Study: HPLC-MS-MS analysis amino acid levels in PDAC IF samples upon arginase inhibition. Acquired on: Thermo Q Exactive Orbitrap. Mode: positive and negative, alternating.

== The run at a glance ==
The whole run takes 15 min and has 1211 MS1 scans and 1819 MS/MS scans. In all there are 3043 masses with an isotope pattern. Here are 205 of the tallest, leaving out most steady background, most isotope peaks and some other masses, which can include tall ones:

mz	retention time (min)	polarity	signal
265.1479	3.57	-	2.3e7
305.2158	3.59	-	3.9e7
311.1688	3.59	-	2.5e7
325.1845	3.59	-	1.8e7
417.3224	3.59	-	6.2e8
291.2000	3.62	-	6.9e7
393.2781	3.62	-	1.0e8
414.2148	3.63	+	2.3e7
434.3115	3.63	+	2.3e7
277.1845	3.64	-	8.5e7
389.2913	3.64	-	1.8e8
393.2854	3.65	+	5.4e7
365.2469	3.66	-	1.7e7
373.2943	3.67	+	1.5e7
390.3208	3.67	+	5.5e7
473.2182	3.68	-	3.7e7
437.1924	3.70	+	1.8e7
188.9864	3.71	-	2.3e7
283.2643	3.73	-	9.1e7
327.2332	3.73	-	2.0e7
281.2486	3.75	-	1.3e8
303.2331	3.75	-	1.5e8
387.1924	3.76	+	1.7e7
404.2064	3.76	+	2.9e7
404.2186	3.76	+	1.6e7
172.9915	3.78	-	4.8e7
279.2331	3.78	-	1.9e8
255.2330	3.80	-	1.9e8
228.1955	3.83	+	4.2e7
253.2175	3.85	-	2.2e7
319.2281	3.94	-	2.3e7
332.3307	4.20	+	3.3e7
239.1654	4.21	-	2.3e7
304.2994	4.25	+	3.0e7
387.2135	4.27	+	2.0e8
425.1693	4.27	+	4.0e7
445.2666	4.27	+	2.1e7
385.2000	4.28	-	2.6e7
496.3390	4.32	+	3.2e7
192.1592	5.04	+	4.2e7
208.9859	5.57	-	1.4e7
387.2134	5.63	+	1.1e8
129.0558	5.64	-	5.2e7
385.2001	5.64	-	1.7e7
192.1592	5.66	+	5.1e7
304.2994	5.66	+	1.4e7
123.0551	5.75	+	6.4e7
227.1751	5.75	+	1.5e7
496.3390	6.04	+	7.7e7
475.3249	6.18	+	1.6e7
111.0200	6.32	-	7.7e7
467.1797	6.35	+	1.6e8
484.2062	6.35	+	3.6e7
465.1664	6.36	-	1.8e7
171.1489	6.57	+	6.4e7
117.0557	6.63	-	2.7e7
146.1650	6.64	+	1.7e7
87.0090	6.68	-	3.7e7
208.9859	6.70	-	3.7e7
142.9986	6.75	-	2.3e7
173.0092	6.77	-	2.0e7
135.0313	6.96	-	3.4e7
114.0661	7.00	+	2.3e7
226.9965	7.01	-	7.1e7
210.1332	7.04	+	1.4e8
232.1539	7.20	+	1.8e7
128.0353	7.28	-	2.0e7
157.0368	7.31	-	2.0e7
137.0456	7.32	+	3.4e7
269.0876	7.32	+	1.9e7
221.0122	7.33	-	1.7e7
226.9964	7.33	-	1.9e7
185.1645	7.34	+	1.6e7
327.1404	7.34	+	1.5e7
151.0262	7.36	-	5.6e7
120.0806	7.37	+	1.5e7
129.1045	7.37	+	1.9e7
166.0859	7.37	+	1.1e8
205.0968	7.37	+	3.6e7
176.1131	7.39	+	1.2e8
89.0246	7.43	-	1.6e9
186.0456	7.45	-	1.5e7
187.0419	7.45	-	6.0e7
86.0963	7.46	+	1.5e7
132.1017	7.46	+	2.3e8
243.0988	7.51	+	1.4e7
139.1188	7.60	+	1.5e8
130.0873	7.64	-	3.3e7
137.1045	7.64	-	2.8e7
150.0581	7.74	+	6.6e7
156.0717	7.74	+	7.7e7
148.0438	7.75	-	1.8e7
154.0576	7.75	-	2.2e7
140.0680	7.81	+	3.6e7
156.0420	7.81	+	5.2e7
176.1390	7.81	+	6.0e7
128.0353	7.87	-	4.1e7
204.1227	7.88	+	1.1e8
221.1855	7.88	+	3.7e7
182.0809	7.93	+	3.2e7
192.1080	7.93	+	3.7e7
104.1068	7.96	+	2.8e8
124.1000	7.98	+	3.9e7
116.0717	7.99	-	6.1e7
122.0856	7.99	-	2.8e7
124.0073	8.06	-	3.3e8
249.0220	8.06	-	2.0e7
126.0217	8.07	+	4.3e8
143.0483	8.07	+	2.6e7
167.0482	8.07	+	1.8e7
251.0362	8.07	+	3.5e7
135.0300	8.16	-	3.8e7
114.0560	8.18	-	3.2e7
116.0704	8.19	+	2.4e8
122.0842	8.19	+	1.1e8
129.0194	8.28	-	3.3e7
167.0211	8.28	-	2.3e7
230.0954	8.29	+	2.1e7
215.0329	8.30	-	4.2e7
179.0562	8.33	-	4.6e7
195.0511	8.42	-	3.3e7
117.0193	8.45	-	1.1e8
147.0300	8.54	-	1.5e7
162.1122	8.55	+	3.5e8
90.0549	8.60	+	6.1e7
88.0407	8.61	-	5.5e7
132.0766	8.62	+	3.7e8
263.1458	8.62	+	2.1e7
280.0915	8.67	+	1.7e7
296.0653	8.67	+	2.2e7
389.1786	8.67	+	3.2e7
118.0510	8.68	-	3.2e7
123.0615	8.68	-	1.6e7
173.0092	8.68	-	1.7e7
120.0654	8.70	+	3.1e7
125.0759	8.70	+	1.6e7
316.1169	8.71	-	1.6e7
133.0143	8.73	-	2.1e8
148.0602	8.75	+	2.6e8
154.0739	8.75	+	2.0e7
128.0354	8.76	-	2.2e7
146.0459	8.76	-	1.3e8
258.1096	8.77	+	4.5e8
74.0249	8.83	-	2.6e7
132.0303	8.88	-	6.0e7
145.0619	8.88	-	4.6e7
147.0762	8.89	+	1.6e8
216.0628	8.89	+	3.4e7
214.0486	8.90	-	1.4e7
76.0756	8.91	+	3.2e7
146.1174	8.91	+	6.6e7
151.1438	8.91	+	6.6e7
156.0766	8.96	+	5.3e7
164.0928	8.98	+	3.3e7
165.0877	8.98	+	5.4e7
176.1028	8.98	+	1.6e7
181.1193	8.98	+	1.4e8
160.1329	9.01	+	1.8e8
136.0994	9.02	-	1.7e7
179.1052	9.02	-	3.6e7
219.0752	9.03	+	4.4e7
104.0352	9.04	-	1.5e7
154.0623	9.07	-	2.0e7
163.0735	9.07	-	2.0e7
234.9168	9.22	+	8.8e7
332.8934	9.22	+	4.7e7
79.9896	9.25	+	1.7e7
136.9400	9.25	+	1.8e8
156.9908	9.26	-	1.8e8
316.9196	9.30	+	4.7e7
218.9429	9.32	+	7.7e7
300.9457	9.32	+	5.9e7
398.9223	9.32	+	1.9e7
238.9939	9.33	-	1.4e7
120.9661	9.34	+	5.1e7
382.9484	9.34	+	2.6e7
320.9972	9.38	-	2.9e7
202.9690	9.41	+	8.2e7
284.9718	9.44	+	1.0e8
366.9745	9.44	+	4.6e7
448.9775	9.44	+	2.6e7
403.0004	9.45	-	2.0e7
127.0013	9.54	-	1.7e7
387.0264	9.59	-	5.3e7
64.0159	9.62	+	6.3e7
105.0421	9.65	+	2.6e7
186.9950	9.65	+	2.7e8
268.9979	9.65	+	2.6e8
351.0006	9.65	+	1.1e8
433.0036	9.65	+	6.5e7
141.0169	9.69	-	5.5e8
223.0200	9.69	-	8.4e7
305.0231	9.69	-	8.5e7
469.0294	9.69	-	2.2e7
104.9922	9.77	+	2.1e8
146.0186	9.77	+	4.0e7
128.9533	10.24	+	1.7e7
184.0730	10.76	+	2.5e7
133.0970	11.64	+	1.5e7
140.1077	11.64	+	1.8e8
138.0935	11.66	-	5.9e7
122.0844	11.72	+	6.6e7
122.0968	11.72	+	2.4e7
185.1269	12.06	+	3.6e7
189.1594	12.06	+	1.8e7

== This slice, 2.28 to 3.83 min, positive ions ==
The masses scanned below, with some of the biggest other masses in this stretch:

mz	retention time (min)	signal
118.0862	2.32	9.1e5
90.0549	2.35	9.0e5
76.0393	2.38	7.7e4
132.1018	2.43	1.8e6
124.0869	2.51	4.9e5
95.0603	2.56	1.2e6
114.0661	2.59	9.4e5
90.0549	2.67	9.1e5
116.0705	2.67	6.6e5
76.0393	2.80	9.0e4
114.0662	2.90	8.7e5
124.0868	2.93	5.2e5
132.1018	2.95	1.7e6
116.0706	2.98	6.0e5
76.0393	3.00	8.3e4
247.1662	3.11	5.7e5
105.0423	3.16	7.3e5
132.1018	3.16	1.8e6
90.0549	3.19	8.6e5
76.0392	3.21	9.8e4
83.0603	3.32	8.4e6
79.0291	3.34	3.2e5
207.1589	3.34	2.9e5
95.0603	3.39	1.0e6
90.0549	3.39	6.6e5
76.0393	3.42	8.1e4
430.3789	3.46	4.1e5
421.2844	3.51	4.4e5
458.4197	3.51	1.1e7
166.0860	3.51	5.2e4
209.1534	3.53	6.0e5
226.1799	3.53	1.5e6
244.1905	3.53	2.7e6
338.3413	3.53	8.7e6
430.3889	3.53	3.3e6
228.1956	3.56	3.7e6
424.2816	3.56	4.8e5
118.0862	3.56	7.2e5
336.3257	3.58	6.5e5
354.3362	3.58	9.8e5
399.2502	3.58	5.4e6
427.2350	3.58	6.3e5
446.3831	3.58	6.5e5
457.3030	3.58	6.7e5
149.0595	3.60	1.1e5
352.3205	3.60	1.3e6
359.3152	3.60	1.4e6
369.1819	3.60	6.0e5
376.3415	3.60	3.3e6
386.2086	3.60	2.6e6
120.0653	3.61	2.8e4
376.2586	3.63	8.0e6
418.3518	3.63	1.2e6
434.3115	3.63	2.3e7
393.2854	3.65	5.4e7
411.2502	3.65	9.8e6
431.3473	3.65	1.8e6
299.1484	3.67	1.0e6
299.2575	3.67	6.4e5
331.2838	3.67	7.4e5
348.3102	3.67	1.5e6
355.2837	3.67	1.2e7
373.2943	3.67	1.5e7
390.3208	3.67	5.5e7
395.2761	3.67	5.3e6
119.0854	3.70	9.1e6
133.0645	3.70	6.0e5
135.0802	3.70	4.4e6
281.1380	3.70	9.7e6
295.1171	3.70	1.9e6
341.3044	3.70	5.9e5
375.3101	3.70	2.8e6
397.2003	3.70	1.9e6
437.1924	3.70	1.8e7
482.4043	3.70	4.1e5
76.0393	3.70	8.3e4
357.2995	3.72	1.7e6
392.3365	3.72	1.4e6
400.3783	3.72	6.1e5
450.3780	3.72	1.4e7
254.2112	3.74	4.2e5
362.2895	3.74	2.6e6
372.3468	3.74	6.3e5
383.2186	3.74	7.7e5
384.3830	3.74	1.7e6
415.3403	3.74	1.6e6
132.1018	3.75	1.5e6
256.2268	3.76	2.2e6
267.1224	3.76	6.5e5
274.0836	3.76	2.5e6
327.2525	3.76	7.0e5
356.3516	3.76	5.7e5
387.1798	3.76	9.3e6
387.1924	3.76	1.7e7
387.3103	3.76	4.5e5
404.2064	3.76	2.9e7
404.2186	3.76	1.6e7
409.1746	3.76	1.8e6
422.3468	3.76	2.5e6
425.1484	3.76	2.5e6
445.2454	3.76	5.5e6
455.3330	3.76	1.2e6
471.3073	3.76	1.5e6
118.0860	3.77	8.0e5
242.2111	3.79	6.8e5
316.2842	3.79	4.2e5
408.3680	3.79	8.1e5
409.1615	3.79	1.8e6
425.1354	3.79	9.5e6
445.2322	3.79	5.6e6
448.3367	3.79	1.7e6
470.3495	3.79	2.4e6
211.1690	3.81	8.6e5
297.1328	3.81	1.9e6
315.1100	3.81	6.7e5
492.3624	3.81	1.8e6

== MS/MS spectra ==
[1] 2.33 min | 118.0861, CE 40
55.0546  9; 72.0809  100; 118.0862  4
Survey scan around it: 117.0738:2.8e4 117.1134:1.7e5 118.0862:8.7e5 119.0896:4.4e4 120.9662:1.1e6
Ion formula C5H12NO2+; adduct and structure open. Confidence 1.00. Class: Carboxylic acids and derivatives.
Peak formulas, by exact mass: 118.0862 C5H12NO2+ precursor | 72.0809 C4H10N+ (loss of CH2O2) | 55.0546 C4H7+ (loss of CH5NO2)

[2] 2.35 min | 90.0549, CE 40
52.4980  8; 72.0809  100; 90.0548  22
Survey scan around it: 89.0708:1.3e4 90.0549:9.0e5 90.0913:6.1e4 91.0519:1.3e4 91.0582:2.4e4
Ion formula C3H8NO2+; adduct and structure open. A better scan would help confirm this. Some main peaks are unassigned, so the spectrum may be mixed.

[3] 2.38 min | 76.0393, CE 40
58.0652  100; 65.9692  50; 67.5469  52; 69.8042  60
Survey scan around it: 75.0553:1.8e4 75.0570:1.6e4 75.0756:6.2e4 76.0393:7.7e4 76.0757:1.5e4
Tentative composition C2H6NO2+. A better scan would help confirm this. Some main peaks are unassigned, so the spectrum may be mixed.

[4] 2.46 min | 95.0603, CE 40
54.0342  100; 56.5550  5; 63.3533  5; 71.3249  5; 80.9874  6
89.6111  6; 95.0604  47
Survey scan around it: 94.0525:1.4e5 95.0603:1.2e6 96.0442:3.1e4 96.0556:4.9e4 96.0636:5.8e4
Ion formula C5H7N2+; adduct and structure open. A better scan would help confirm this. Confidence 0.96.
Peak formulas, by exact mass: 95.0604 C5H7N2+ precursor | 54.0342 C3H4N+ (loss of C2H3N)

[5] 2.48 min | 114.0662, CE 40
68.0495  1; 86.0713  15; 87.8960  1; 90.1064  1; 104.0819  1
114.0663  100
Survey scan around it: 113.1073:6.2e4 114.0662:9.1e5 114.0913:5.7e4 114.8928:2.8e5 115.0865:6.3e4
Ion C4H8N3O+, likely [M+H]+ of C4H7N3O; structure open. Confidence 0.89.
Peak formulas, by exact mass: 114.0663 C4H8N3O+ precursor | 86.0713 C3H8N3+ (loss of CO)
Candidates for C4H7N3O [M+H]+, with the chance of each: Creatinine, Cn1cc(O)nc1N (0.12) | none of these (0.88)

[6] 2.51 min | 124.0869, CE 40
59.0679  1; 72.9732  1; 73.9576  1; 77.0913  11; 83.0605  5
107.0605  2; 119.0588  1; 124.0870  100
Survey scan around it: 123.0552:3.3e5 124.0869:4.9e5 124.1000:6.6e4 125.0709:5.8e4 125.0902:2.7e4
Ion formula C6H10N3+; adduct and structure open.

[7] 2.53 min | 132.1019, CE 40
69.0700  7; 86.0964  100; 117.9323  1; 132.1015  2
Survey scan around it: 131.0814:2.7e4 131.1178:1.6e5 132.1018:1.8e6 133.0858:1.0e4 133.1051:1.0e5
Ion C6H14NO2+, likely [M+H]+ of C6H13NO2; structure open. Confidence 0.83. Class: Carboxylic acids and derivatives.
Peak formulas, by exact mass: 132.1015 C6H14NO2+ precursor | 86.0964 C5H12N+ (loss of CH2O2) | 69.0700 C5H9+ (loss of CH5NO2)
Candidates for C6H13NO2 [M+H]+, with the chance of each: Leucine, CC(C)CC(N)C(=O)O (0.34) | Isoleucine, CCC(C)C(N)C(=O)O (0.09) | Norleucine, CCCCC(N)C(=O)O (0.03) | none of these (0.54)

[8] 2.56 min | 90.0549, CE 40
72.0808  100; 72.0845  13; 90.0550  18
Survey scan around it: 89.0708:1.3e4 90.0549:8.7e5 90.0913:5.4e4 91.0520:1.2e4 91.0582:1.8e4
Ion formula C3H8NO2+; adduct and structure open. A better scan would help confirm this. Some main peaks are unassigned, so the spectrum may be mixed.

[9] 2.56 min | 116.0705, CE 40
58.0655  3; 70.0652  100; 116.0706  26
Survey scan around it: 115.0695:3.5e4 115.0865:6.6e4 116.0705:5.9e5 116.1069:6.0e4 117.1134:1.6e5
Tentatively Proline, O=C(O)C1CCCN1 (C5H9NO2, [M+H]+). Confidence 0.59. Class: Carboxylic acids and derivatives.
Peak formulas, by exact mass: 116.0706 C5H10NO2+ precursor | 70.0652 C4H8N+ (loss of CH2O2)
Candidates for C5H9NO2 [M+H]+, with the chance of each: Proline, O=C(O)C1CCCN1 (0.59) | none of these (0.41)

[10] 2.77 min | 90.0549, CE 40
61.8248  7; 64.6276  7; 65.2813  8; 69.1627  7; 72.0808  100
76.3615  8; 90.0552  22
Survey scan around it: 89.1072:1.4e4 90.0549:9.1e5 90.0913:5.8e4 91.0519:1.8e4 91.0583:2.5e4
Ion formula C3H8NO2+; adduct and structure open. A better scan would help confirm this. Some main peaks are unassigned, so the spectrum may be mixed.

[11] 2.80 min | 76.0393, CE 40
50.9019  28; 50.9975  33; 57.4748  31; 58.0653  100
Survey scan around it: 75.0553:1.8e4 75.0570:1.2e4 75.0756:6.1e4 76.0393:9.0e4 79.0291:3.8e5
Tentative composition C2H6NO2+. Some main peaks are unassigned, so the spectrum may be mixed.

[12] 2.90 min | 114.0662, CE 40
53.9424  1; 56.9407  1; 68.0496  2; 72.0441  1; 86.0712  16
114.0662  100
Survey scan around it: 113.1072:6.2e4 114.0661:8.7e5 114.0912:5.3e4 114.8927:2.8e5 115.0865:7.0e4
Ion C4H8N3O+, likely [M+H]+ of C4H7N3O; structure open. Confidence 0.89.
Peak formulas, by exact mass: 114.0662 C4H8N3O+ precursor | 86.0712 C3H8N3+ (loss of CO) | 72.0441 C3H6NO+ (loss of CH2N2)
Candidates for C4H7N3O [M+H]+, with the chance of each: Creatinine, Cn1cc(O)nc1N (0.12) | none of these (0.88)

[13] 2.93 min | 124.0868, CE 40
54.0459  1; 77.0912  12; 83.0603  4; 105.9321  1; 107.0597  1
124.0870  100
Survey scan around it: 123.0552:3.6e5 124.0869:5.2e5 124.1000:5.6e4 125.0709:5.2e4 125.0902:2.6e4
Ion formula C6H10N3+; adduct and structure open.

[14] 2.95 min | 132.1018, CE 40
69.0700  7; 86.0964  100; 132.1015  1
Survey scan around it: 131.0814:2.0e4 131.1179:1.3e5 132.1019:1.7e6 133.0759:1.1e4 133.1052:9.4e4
[M+H]+ of C6H13NO2; a weak lead is Isoleucine, CCC(C)C(N)C(=O)O or something close to it. Confidence 0.53. Class: Carboxylic acids and derivatives.
Peak formulas, by exact mass: 132.1015 C6H14NO2+ precursor | 86.0964 C5H12N+ (loss of CH2O2) | 69.0700 C5H9+ (loss of CH5NO2)
Candidates for C6H13NO2 [M+H]+, with the chance of each: Isoleucine, CCC(C)C(N)C(=O)O (0.32) | Leucine, CC(C)CC(N)C(=O)O (0.09) | Norleucine, CCCCC(N)C(=O)O (0.03) | none of these (0.56)

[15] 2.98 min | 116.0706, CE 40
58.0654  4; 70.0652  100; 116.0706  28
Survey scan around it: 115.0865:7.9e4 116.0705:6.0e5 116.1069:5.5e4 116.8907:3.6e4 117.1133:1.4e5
Tentatively Proline, O=C(O)C1CCCN1 (C5H9NO2, [M+H]+). Confidence 0.59. Class: Carboxylic acids and derivatives.
Peak formulas, by exact mass: 116.0706 C5H10NO2+ precursor | 70.0652 C4H8N+ (loss of CH2O2)
Candidates for C5H9NO2 [M+H]+, with the chance of each: Proline, O=C(O)C1CCCN1 (0.59) | none of these (0.41)

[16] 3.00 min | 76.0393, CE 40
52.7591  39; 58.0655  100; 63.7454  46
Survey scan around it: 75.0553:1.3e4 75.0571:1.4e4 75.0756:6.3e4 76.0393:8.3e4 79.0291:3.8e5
Ion formula C2H6NO2+; adduct and structure open. A better scan would help confirm this. Some main peaks are unassigned, so the spectrum may be mixed.

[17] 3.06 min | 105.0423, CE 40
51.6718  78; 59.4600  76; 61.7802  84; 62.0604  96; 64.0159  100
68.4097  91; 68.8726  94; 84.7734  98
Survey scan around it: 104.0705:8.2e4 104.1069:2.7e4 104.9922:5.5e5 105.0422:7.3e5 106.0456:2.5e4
Ion formula C4H6N2Na+; adduct and structure open. This ion alone may not settle the call. Some main peaks are unassigned, so the spectrum may be mixed.

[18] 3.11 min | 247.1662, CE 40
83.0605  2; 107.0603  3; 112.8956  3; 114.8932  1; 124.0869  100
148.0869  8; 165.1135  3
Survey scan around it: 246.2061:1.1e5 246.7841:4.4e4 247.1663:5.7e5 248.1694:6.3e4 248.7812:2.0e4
Tentative composition C12H19N6+. Confidence 0.74.
Peak formulas, by exact mass: 148.0869 C8H10N3+ (loss of C4H9N3) | 124.0869 C6H10N3+ (loss of C6H9N3)

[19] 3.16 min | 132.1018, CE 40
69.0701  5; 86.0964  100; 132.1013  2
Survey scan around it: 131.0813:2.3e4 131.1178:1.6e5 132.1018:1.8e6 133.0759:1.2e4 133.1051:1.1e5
[M+H]+ of C6H13NO2; a weak lead is Isoleucine, CCC(C)C(N)C(=O)O or something close to it. Confidence 0.53. Class: Carboxylic acids and derivatives.
Peak formulas, by exact mass: 132.1013 C6H14NO2+ precursor | 86.0964 C5H12N+ (loss of CH2O2) | 69.0701 C5H9+ (loss of CH5NO2)
Candidates for C6H13NO2 [M+H]+, with the chance of each: Isoleucine, CCC(C)C(N)C(=O)O (0.32) | Leucine, CC(C)CC(N)C(=O)O (0.09) | Norleucine, CCCCC(N)C(=O)O (0.03) | none of these (0.56)

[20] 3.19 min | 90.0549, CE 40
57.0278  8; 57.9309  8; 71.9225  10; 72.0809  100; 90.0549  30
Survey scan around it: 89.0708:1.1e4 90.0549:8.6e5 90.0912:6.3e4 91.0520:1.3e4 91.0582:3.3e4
Tentative composition C3H8NO2+. Some main peaks are unassigned, so the spectrum may be mixed.

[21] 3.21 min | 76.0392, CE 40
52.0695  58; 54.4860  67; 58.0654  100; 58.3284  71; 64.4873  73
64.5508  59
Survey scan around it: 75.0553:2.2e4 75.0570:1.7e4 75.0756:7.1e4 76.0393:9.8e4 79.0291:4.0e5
Tentative composition C2H6NO2+. A better scan would help confirm this. Some main peaks are unassigned, so the spectrum may be mixed.

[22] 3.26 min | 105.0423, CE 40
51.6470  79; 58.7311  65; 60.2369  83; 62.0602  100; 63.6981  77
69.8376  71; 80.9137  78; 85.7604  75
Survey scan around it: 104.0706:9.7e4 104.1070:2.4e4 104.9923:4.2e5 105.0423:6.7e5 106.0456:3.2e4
Ion formula C4H6N2Na+; adduct and structure open. This ion alone may not settle the call. Some main peaks are unassigned, so the spectrum may be mixed.

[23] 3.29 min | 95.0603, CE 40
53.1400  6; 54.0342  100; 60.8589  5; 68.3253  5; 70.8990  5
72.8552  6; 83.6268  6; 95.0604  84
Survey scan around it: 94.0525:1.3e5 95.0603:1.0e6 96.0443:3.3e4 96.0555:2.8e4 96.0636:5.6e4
Ion formula C5H7N2+; adduct and structure open. A better scan would help confirm this. Confidence 0.96.
Peak formulas, by exact mass: 95.0604 C5H7N2+ precursor | 54.0342 C3H4N+ (loss of C2H3N)

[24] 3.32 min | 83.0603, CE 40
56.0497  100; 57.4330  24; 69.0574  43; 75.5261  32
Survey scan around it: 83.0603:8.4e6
Ion C4H7N2+, likely [M+H]+ of C4H6N2; structure open. A better scan would help confirm this. Confidence 0.71.
Peak formulas, by exact mass: 56.0497 C3H6N+ (loss of HCN)
Candidates for C4H6N2 [M+H]+, with the chance of each: Fomepizole, Cc1cn[nH]c1 (0.33) | 1-Methylimidazole, Cn1ccnc1 (0.07) | 4-methylimidazole, Cc1cnc[nH]1 (0.04) | none of these (0.56)

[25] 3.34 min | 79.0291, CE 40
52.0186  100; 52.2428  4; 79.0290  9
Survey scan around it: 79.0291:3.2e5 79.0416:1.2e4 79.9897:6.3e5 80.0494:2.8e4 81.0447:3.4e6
Ion formula C4H3N2+; adduct and structure open. A better scan would help confirm this. Confidence 0.94.
Peak formulas, by exact mass: 79.0290 C4H3N2+ precursor | 52.0186 C3H2N+ (loss of HCN)

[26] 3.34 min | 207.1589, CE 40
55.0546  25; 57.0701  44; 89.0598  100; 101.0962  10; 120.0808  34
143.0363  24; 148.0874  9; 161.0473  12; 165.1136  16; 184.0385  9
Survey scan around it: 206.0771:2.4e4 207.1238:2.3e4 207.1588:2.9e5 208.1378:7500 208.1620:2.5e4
Low-mass fragments fit 165.1136 C8H13N4+, 120.0808 C8H10N+, 101.0962 C6H13O+, 89.0598 C4H9O2+, 57.0701 C4H9+. Possible markers: 120.0808 (phenylalanine immonium), 89.0598 (polyethylene glycol unit).

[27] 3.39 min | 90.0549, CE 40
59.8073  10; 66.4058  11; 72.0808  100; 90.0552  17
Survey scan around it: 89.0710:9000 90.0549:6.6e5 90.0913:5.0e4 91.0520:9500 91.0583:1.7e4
Tentative composition C3H8NO2+. A better scan would help confirm this. Some main peaks are unassigned, so the spectrum may be mixed.

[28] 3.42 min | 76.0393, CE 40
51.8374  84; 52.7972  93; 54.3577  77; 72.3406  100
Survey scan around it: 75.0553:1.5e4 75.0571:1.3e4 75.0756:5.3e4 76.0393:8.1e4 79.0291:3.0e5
Tentative composition C2H6NO2+. A better scan would help confirm this. Some main peaks are unassigned, so the spectrum may be mixed.

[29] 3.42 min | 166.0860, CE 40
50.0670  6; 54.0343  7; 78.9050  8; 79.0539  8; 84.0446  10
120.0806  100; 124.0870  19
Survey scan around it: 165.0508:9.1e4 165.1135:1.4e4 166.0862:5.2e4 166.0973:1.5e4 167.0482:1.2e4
Ion C9H12NO2+, likely [M+H]+ of C9H11NO2; structure open. Confidence 0.95.
Peak formulas, by exact mass: 120.0806 C8H10N+ (loss of CH2O2) | 84.0446 C4H6NO+ (loss of C5H6O) | 79.0539 C6H7+ (loss of C3H5NO2) | 54.0343 C3H4N+ (loss of C6H8O2)
Candidates for C9H11NO2 [M+H]+, with the chance of each: Phenylalanine, NC(Cc1ccccc1)C(=O)O (0.19) | none of these (0.81)

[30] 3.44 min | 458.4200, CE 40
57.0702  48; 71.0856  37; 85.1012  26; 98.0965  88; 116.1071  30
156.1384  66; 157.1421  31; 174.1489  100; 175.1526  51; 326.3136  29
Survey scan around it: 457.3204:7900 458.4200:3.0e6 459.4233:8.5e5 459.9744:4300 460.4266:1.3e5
Ion C27H56NO4+, likely [M+H]+ of C27H55NO4; structure open. Confidence 0.96. Class: Fatty Acyls.
Peak formulas, by exact mass: 174.1489 C9H20NO2+ | 156.1384 C9H18NO+ | 116.1071 C6H14NO+ | 98.0965 C6H12N+ | 85.1012 C6H13+ | 71.0856 C5H11+ | 57.0702 C4H9+

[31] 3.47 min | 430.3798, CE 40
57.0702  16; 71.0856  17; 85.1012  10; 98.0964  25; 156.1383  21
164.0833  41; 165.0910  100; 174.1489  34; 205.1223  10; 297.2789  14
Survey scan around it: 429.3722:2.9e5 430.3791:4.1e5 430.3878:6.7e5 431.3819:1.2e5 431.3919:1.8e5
Low-mass fragments fit 174.1489 C9H20NO2+, 165.0910 C10H13O2+, 156.1383 C9H18NO+, 98.0964 C6H12N+, 85.1012 C6H13+, 71.0856 C5H11+, 57.0702 C4H9+. The spectrum may be mixed.

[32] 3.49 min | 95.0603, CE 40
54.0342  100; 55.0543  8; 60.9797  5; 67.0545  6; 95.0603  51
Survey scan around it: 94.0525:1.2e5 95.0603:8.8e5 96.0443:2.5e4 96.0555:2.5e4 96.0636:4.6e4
Ion formula C5H7N2+; adduct and structure open. Confidence 1.00.
Peak formulas, by exact mass: 95.0603 C5H7N2+ precursor | 55.0543 C4H7+ (loss of CN2) | 54.0342 C3H4N+ (loss of C2H3N)

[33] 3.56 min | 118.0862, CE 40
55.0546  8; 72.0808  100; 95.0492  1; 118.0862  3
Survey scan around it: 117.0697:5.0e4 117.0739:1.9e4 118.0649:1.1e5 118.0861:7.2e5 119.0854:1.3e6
Ion formula C5H12NO2+; adduct and structure open. Confidence 1.00. Class: Carboxylic acids and derivatives.
Peak formulas, by exact mass: 118.0862 C5H12NO2+ precursor | 72.0808 C4H10N+ (loss of CH2O2) | 55.0546 C4H7+ (loss of CH5NO2)

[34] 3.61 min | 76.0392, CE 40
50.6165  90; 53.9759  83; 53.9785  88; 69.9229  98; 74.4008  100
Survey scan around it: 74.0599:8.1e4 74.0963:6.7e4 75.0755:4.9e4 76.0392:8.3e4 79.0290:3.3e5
Tentative composition C2H6NO2+. Some main peaks are unassigned, so the spectrum may be mixed.

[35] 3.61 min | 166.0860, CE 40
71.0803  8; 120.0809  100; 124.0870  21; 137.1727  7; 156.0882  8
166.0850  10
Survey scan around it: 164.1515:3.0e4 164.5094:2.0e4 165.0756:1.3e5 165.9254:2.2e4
Ion C9H12NO2+, likely [M+H]+ of C9H11NO2; structure open. Confidence 0.99.
Peak formulas, by exact mass: 166.0850 C9H12NO2+ precursor | 120.0809 C8H10N+ (loss of CH2O2)
Candidates for C9H11NO2 [M+H]+, with the chance of each: Phenylalanine, NC(Cc1ccccc1)C(=O)O (0.28) | none of these (0.72)

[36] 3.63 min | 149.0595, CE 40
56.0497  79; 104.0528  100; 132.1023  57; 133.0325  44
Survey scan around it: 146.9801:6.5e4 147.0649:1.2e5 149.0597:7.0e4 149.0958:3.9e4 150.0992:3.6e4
Tentative composition C9H9O2+. Some main peaks are unassigned, so the spectrum may be mixed.

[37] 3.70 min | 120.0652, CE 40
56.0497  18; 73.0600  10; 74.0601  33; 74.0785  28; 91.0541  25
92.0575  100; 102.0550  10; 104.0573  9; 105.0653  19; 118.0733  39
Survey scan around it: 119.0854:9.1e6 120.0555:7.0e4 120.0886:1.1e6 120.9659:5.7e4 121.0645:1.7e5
Ion C4H10NO3+, likely [M+H]+ of C4H9NO3; structure open.

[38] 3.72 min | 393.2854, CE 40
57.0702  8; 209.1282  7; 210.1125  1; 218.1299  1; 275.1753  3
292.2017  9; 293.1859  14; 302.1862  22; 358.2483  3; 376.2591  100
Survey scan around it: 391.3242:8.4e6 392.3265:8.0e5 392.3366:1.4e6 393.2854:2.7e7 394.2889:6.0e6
Tentatively CC(C)(C)C(=O)Nc1cc(NC(=O)C(C)(C)C)cc(NC(=O)C(C)(C)C)c1 (C21H33N3O3, [M+NH4]+). Confidence 0.65. Class: Benzene and substituted derivatives.
Peak formulas, by exact mass: 376.2591 C21H34N3O3+ (loss of NH3) | 293.1859 C16H25N2O3+ (loss of C5H12N2) | 292.2017 C16H26N3O2+ (loss of C5H11NO) | 209.1282 C11H17N2O2+ (loss of C10H20N2O) | 57.0702 C4H9+
Candidates for C21H33N3O3 [M+NH4]+, with the chance of each: CC(C)(C)C(=O)Nc1cc(NC(=O)C(C)(C)C)cc(NC(=O)C(C)(C)C)c1 (0.65) | N-[3,5-bis(2-methylbutanoylamino)phenyl]-2-methylbutanamide, CCC(C)C(=O)Nc1cc(NC(=O)C(C)CC)cc(NC(=O)C(C)CC)c1 (0.05) | none of these (0.30)

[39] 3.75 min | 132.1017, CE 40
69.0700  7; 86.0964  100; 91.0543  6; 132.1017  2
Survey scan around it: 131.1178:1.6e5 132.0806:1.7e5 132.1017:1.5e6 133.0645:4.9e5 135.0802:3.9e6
Ion C6H14NO2+, likely [M+H]+ of C6H13NO2; structure open. Confidence 0.77.
Peak formulas, by exact mass: 132.1017 C6H14NO2+ precursor | 86.0964 C5H12N+ (loss of CH2O2) | 69.0700 C5H9+ (loss of CH5NO2)
Candidates for C6H13NO2 [M+H]+, with the chance of each: Leucine, CC(C)CC(N)C(=O)O (0.27) | Isoleucine, CCC(C)C(N)C(=O)O (0.06) | none of these (0.67)

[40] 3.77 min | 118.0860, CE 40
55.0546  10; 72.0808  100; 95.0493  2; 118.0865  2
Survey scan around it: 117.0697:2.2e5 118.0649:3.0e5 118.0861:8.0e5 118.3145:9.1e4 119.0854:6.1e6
Ion formula C5H12NO2+; adduct and structure open. Confidence 1.00. Class: Carboxylic acids and derivatives.
Peak formulas, by exact mass: 118.0865 C5H12NO2+ precursor | 72.0808 C4H10N+ (loss of CH2O2) | 55.0546 C4H7+ (loss of CH5NO2)

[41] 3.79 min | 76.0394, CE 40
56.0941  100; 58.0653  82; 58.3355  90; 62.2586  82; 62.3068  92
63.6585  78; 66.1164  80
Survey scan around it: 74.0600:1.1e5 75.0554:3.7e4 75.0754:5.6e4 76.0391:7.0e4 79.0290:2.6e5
Tentative composition C2H6NO2+. A better scan would help confirm this. Some main peaks are unassigned, so the spectrum may be mixed.

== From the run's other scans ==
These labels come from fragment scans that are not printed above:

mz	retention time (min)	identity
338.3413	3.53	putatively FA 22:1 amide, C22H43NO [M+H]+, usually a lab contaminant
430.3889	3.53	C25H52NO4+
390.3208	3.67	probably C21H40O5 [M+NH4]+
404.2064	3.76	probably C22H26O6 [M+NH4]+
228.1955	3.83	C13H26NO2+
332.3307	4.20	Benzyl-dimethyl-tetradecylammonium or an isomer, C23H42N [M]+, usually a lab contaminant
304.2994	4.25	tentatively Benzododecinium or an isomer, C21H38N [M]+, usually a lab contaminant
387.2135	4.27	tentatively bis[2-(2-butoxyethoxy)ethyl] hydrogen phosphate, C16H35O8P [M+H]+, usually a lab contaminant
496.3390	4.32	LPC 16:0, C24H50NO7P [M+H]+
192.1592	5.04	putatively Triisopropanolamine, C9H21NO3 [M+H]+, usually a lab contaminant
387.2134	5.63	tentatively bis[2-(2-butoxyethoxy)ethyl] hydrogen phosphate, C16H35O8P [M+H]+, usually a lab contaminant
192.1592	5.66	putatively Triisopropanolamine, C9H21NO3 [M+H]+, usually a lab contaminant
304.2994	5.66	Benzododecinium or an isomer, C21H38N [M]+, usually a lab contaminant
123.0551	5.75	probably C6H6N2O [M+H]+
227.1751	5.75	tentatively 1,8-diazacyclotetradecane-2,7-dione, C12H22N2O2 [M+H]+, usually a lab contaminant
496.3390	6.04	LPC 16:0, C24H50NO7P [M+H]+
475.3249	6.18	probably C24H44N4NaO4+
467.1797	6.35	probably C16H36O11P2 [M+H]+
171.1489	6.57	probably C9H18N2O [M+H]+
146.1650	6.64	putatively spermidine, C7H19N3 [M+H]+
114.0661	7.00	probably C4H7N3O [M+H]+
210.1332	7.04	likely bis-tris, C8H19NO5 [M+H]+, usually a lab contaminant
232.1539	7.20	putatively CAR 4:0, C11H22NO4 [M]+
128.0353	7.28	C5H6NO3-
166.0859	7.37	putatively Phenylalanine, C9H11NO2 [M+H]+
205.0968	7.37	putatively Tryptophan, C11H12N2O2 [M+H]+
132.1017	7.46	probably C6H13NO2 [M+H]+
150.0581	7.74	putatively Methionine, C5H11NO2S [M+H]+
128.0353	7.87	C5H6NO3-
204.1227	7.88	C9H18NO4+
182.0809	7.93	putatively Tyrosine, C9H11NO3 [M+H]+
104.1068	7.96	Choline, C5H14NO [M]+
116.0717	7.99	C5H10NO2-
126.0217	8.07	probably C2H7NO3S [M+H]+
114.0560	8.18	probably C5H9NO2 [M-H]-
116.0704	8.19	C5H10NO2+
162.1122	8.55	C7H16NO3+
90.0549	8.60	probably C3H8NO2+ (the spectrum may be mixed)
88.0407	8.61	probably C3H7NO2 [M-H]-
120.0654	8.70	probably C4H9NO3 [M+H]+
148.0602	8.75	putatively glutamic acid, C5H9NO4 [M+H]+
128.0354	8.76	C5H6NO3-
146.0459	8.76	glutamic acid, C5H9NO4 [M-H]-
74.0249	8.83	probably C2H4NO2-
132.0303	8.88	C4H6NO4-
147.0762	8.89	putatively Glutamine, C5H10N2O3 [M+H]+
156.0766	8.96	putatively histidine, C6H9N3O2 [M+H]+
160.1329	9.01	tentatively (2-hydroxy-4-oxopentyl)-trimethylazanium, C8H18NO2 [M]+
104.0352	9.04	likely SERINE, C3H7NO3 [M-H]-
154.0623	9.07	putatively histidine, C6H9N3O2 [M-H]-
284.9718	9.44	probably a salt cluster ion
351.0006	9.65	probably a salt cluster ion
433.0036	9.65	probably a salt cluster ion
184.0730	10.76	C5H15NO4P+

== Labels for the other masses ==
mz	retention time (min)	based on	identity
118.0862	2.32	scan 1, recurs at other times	C5H12NO2+ (perhaps background, or a peak's tail)
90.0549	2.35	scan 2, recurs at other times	probably C3H8NO2+ (the spectrum may be mixed) (perhaps background, or a peak's tail)
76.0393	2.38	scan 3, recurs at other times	tentatively C2H6NO2+ (the spectrum may be mixed) (perhaps background, or a peak's tail)
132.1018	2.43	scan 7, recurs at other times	probably C6H13NO2 [M+H]+ (perhaps background, or a peak's tail)
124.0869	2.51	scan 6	probably C6H10N3+
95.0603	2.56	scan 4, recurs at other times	probably C5H7N2+ (perhaps background, or a peak's tail)
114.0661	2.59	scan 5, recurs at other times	probably C4H7N3O [M+H]+ (perhaps background, or a peak's tail)
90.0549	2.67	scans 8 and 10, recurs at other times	probably C3H8NO2+ (the spectrum may be mixed) (perhaps background, or a peak's tail)
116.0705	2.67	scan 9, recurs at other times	tentatively Proline, C5H9NO2 [M+H]+ (perhaps background, or a peak's tail)
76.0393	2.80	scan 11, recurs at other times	tentatively C2H6NO2+ (the spectrum may be mixed) (perhaps background, or a peak's tail)
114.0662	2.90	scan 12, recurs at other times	probably C4H7N3O [M+H]+ (perhaps background, or a peak's tail)
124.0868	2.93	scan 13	probably C6H10N3+
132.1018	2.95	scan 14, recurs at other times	tentatively Isoleucine or an isomer, C6H13NO2 [M+H]+ (perhaps background, or a peak's tail)
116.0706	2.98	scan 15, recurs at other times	tentatively Proline, C5H9NO2 [M+H]+ (perhaps background, or a peak's tail)
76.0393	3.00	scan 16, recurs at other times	probably C2H6NO2+ (the spectrum may be mixed) (perhaps background, or a peak's tail)
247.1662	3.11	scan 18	tentatively C12H19N6+
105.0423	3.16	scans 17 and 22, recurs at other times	probably C4H6N2Na+ (the spectrum may be mixed) (perhaps background, or a peak's tail)
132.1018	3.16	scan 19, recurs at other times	tentatively Isoleucine or an isomer, C6H13NO2 [M+H]+ (perhaps background, or a peak's tail)
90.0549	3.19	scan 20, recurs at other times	tentatively C3H8NO2+ (the spectrum may be mixed) (perhaps background, or a peak's tail)
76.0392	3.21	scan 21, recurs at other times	tentatively C2H6NO2+ (the spectrum may be mixed) (perhaps background, or a peak's tail)
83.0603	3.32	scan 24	probably C4H6N2 [M+H]+
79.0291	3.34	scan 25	probably C4H3N2+
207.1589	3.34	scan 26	unlabelled
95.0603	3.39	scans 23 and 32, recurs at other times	probably C5H7N2+ (perhaps background, or a peak's tail)
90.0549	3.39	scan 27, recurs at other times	tentatively C3H8NO2+ (the spectrum may be mixed) (perhaps background, or a peak's tail)
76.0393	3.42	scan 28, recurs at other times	tentatively C2H6NO2+ (the spectrum may be mixed) (perhaps background, or a peak's tail)
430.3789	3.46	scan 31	unlabelled
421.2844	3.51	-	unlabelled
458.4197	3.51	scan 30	probably C27H55NO4 [M+H]+
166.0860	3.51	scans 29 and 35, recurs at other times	probably C9H11NO2 [M+H]+ (perhaps background, or a peak's tail)
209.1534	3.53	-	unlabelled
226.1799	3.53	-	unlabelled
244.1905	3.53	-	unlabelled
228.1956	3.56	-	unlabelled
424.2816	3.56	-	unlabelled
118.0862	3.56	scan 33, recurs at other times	C5H12NO2+ (perhaps background, or a peak's tail)
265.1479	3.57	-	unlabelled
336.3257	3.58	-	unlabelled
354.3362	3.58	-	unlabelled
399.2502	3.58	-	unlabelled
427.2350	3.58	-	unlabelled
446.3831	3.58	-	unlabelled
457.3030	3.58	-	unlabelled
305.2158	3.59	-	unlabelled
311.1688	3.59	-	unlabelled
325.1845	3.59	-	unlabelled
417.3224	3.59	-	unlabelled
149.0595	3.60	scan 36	tentatively C9H9O2+ (the spectrum may be mixed)
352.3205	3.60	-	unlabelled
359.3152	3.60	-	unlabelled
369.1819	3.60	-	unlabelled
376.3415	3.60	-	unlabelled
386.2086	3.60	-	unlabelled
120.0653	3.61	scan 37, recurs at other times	probably C4H9NO3 [M+H]+ (perhaps background, or a peak's tail)
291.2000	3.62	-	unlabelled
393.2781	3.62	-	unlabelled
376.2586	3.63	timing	probably [M+H]+ of the molecule that gives 393.2854 (C21H33N3O3), usually a lab contaminant
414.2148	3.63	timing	probably [M+K]+ of the molecule that gives 393.2854 (C21H33N3O3), usually a lab contaminant
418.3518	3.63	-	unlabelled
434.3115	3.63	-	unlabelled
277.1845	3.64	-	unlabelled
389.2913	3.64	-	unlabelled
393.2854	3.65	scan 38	tentatively CC(C)(C)C(=O)Nc1cc(NC(=O)C(C)(C)C)cc(NC(=O)C(C)(C)C)c1, C21H33N3O3 [M+NH4]+, usually a lab contaminant
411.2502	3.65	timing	probably [M+K]+ of the molecule that gives 390.3208 (C21H40O5)
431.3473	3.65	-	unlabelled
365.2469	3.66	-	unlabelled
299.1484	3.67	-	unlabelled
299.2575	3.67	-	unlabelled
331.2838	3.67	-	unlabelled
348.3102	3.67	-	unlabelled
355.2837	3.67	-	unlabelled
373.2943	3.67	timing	probably [M+H]+ of the molecule that gives 390.3208 (C21H40O5)
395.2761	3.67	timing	probably [M+Na]+ of the molecule that gives 390.3208 (C21H40O5)
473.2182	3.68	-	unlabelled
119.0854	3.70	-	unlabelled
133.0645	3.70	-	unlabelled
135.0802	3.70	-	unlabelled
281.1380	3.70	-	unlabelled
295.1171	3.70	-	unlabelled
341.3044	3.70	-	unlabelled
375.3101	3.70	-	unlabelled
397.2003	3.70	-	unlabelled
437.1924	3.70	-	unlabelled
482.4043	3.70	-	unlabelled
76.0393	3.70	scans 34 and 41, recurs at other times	tentatively C2H6NO2+ (the spectrum may be mixed) (perhaps background, or a peak's tail)
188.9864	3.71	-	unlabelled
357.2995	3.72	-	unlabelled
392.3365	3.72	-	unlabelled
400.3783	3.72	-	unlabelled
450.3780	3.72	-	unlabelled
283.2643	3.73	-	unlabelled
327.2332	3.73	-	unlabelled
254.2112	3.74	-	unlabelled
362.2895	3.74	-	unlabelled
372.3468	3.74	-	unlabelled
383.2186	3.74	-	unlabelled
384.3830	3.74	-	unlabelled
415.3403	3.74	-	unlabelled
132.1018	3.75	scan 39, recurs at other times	probably C6H13NO2 [M+H]+ (perhaps background, or a peak's tail)
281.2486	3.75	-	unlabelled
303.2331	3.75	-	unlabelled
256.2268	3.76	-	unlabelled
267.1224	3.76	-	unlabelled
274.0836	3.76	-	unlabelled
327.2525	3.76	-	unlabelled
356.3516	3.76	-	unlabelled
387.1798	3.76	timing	probably [M+H]+ of the molecule that gives 404.2064 (C22H26O6)
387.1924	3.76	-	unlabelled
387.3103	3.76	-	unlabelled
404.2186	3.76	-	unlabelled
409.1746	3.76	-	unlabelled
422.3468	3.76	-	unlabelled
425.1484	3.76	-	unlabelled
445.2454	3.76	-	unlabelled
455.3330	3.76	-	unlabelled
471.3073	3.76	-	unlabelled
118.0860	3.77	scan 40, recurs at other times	C5H12NO2+ (perhaps background, or a peak's tail)
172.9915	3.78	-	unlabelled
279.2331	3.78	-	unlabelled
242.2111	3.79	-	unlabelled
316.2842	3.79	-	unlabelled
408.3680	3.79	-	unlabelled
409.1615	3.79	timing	probably [M+Na]+ of the molecule that gives 404.2064 (C22H26O6)
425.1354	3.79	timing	probably [M+K]+ of the molecule that gives 404.2064 (C22H26O6)
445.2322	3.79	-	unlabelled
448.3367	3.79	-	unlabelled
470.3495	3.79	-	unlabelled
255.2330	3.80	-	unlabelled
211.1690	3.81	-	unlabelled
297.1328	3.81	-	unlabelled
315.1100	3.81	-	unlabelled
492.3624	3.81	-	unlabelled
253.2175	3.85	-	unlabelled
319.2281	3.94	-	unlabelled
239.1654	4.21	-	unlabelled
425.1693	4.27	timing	probably [M+K]+ of the molecule that gives 387.2135 (C16H35O8P), usually a lab contaminant
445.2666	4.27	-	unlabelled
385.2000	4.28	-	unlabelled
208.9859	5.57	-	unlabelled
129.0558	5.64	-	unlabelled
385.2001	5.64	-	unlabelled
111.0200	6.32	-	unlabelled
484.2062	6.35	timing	probably [M+NH4]+ of the molecule that gives 467.1797 (C16H36O11P2)
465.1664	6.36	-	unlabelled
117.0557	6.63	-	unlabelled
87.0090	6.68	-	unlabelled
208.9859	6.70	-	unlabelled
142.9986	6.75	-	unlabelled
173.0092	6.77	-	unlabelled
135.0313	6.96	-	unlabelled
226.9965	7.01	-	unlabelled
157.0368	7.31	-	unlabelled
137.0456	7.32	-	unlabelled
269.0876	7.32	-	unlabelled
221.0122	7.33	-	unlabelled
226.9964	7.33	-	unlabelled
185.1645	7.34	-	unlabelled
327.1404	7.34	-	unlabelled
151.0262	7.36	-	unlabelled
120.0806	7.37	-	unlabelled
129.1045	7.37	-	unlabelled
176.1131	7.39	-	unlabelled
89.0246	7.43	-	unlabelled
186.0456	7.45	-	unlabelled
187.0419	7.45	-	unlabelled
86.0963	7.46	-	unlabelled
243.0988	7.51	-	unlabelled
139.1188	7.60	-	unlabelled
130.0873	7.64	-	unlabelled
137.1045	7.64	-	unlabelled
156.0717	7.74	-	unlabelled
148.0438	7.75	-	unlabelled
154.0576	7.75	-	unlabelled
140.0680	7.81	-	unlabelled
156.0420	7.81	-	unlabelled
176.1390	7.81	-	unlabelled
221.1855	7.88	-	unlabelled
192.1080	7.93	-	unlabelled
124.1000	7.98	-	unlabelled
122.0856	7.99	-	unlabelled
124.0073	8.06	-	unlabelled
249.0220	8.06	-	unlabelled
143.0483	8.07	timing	probably [M+NH4]+ of the molecule that gives 126.0217 (C2H7NO3S)
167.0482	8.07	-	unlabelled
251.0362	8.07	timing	probably [2M+H]+ of the molecule that gives 126.0217 (C2H7NO3S)
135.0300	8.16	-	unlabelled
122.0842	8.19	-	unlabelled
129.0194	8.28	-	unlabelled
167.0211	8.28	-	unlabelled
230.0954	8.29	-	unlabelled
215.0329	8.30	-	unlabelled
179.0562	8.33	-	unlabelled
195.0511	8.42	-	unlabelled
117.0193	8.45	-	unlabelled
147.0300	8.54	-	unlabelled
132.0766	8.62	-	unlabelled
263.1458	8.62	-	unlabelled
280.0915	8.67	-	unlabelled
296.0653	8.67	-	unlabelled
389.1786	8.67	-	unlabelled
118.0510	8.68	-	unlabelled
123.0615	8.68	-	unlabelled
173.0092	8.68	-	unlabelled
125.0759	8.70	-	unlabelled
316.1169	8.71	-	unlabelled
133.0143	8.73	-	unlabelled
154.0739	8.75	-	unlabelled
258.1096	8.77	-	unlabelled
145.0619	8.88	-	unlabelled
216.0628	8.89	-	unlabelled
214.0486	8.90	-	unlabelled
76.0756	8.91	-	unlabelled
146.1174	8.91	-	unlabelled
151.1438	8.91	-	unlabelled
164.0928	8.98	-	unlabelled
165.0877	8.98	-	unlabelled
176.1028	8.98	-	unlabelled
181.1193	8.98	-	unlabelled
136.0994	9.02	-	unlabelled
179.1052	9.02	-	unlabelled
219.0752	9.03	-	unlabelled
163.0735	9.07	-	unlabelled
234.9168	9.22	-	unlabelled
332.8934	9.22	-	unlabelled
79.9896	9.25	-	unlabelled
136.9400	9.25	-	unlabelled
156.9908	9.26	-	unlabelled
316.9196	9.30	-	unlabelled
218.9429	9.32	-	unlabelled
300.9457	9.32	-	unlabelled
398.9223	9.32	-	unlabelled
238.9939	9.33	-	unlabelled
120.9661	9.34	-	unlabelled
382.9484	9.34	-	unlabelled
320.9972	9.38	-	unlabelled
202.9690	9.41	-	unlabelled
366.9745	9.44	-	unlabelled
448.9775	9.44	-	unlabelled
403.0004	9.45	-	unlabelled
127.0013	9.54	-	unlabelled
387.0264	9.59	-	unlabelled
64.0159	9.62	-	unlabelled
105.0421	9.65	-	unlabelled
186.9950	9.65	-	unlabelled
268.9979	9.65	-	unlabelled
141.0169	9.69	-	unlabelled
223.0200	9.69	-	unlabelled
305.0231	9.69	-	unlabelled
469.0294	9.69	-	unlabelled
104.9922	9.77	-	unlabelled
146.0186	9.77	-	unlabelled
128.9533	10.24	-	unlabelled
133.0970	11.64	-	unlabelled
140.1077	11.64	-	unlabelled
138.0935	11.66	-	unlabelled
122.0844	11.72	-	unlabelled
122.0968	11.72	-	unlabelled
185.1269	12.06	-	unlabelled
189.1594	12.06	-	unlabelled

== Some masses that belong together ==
- At 3.65 min, 3 masses probably come from one molecule, tentatively CC(C)(C)C(=O)Nc1cc(NC(=O)C(C)(C)C)cc(NC(=O)C(C)(C)C)c1 (C21H33N3O3), usually a lab contaminant: 393.2854 [M+NH4]+, 376.2586 [M+H]+ and 414.2148 [M+K]+.
- At 3.67 min, 4 masses probably come from one molecule, C21H40O5: 390.3208 [M+NH4]+, 373.2943 [M+H]+, 395.2761 [M+Na]+ and 411.2502 [M+K]+.
- At 3.76 min, 4 masses probably come from one molecule, C22H26O6: 404.2064 [M+NH4]+, 387.1798 [M+H]+, 409.1615 [M+Na]+ and 425.1354 [M+K]+.
- At 4.27 min, 2 masses probably come from one molecule, tentatively bis[2-(2-butoxyethoxy)ethyl] hydrogen phosphate (C16H35O8P), usually a lab contaminant: 387.2135 [M+H]+ and 425.1693 [M+K]+.
- At 6.35 min, 2 masses probably come from one molecule, C16H36O11P2: 467.1797 [M+H]+ and 484.2062 [M+NH4]+.
- At 8.07 min, 3 masses probably come from one molecule, C2H7NO3S: 126.0217 [M+H]+, 143.0483 [M+NH4]+ and 251.0362 [2M+H]+.